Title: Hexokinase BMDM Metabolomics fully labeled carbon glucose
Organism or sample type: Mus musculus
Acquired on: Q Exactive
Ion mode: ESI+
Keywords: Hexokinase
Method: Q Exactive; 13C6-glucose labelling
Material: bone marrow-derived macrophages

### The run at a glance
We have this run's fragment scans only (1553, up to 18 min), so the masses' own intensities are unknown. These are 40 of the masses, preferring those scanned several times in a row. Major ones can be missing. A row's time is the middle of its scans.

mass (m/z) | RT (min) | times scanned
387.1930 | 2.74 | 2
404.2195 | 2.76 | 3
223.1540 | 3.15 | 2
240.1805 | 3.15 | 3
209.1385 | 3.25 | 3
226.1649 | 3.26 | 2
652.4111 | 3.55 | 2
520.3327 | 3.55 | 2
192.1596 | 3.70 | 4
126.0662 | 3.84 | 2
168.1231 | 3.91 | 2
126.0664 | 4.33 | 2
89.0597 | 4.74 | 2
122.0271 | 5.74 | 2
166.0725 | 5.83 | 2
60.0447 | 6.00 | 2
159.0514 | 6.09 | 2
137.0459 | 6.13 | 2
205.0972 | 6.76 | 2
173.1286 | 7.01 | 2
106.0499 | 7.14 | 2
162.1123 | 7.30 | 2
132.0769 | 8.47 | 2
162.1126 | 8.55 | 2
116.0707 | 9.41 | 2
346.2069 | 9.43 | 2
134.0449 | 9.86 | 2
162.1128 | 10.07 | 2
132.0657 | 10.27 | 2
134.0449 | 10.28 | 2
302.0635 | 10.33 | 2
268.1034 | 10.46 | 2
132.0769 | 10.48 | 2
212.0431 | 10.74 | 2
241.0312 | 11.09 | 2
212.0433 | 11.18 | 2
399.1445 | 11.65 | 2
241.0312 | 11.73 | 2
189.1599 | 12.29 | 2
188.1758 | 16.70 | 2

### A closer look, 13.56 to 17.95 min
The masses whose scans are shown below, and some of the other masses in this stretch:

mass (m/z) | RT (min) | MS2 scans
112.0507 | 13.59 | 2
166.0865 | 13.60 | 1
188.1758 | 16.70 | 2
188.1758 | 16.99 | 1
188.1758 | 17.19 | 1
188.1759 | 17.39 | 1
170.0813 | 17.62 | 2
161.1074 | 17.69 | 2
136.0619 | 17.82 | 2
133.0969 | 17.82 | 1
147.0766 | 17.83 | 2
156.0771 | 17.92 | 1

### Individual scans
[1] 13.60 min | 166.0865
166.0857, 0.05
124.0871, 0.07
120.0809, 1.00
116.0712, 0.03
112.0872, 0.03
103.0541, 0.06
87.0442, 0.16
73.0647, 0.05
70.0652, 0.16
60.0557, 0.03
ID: Likely Phenylalanine, NC(Cc1ccccc1)C(=O)O (C9H11NO2, [M+H]+). (p = 0.88).
Peak assignments:
- 70.0652 C4H8N+
- 73.0647 C4H9O+
- 87.0442 C4H7O2+
- 103.0541 C8H7+
- 120.0809 C8H10N+ phenylalanine immonium
- 166.0857 precursor
Candidates for C9H11NO2 [M+H]+, with the chance of each:
- Phenylalanine, NC(Cc1ccccc1)C(=O)O: 88%
- something else: 12%

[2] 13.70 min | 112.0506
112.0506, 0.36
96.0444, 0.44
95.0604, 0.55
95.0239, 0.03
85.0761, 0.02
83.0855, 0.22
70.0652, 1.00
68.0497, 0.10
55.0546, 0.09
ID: Likely formula C4H5N3O ([M+H]+, ion C4H6N3O+).

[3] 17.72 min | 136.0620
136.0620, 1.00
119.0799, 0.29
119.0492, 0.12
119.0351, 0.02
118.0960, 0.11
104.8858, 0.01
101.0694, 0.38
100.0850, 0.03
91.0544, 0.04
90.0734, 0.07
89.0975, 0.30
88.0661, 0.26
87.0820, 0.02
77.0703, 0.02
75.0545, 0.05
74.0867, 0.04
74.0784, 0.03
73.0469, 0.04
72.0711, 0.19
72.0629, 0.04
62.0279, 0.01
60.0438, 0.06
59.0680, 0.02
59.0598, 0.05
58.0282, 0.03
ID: Tentative composition C5H6N5+. Much of the strong signal is not assigned to this ion.

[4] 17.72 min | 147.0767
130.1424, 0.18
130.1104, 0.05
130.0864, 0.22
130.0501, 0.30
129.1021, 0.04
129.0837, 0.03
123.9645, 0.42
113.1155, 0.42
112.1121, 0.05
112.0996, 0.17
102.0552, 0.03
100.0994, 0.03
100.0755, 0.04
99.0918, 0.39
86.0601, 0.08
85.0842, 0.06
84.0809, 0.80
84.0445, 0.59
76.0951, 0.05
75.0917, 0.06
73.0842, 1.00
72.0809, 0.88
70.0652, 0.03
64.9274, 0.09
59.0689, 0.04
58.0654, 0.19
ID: The ion is C5H11N2O3+.

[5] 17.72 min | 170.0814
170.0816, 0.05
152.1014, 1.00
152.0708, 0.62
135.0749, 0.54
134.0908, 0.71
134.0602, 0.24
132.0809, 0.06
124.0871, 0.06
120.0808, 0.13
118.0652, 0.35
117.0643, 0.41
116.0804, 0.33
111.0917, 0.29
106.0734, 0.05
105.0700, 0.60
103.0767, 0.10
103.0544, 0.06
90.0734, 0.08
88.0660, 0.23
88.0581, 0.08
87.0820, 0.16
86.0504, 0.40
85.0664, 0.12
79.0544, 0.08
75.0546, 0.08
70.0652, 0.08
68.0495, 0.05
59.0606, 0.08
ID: Tentative composition C8H12NO3+. Much of the strong signal is not assigned to this ion.

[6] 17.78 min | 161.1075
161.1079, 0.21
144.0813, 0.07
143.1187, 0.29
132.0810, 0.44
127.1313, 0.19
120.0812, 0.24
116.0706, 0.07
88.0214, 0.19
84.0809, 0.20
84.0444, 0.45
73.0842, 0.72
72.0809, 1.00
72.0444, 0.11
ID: Likely formula C10H12N2 ([M+H]+, ion C10H13N2+).

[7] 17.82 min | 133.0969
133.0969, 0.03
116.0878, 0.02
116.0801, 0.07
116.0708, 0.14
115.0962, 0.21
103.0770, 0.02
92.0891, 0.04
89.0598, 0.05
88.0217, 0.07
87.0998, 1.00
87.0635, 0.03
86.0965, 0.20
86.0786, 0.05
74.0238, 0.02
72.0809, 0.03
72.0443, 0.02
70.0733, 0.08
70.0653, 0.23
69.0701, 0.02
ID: The ion is C5H13N2O2+. Much of the strong signal is not assigned to this ion.

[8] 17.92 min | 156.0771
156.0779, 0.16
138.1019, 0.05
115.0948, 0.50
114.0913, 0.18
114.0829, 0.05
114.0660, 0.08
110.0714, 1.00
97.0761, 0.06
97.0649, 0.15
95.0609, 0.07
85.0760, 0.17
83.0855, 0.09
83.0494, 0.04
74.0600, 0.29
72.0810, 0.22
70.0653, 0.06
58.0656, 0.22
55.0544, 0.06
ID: Likely histidine, NC(Cc1c[nH]cn1)C(=O)O (C6H9N3O2, [M+H]+). (p = 0.89). Class: Carboxylic acids and derivatives.
Peak assignments:
- 55.0544 C4H7+
- 58.0656 C3H8N+
- 70.0653 C4H8N+
- 72.0810 C4H10N+
- 74.0600 C3H8NO+
- 83.0494 C5H7O+
- 85.0760 C4H9N2+
- 95.0609 C5H7N2+
- 97.0761 C5H9N2+
- 110.0714 C5H8N3+ histidine immonium
- 114.0660 C4H8N3O+
- 156.0779 precursor
Candidates for C6H9N3O2 [M+H]+, with the chance of each:
- histidine, NC(Cc1c[nH]cn1)C(=O)O: 89%
- something else: 11%

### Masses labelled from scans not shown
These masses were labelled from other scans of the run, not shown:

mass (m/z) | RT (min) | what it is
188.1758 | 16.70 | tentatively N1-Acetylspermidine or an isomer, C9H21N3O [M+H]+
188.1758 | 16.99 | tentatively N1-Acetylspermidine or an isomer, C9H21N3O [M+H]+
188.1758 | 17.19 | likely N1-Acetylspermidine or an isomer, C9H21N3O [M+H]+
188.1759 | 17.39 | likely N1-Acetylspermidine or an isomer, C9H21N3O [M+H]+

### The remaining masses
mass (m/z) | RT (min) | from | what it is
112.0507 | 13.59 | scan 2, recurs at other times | probably C4H5N3O [M+H]+ (perhaps background, or a peak's tail)
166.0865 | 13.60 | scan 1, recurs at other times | likely Phenylalanine, C9H11NO2 [M+H]+ (perhaps background, or a peak's tail)
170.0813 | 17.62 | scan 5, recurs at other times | tentatively C8H12NO3+ (the spectrum may be mixed) (perhaps background, or a peak's tail)
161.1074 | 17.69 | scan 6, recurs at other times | probably C10H12N2 [M+H]+ (perhaps background, or a peak's tail)
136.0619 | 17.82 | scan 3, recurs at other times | tentatively C5H6N5+ (the spectrum may be mixed) (perhaps background, or a peak's tail)
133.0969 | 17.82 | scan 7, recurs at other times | probably C5H13N2O2+ (the spectrum may be mixed) (perhaps background, or a peak's tail)
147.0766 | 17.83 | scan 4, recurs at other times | probably C5H11N2O3+ (perhaps background, or a peak's tail)
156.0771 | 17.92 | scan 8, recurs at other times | likely histidine, C6H9N3O2 [M+H]+ (perhaps background, or a peak's tail)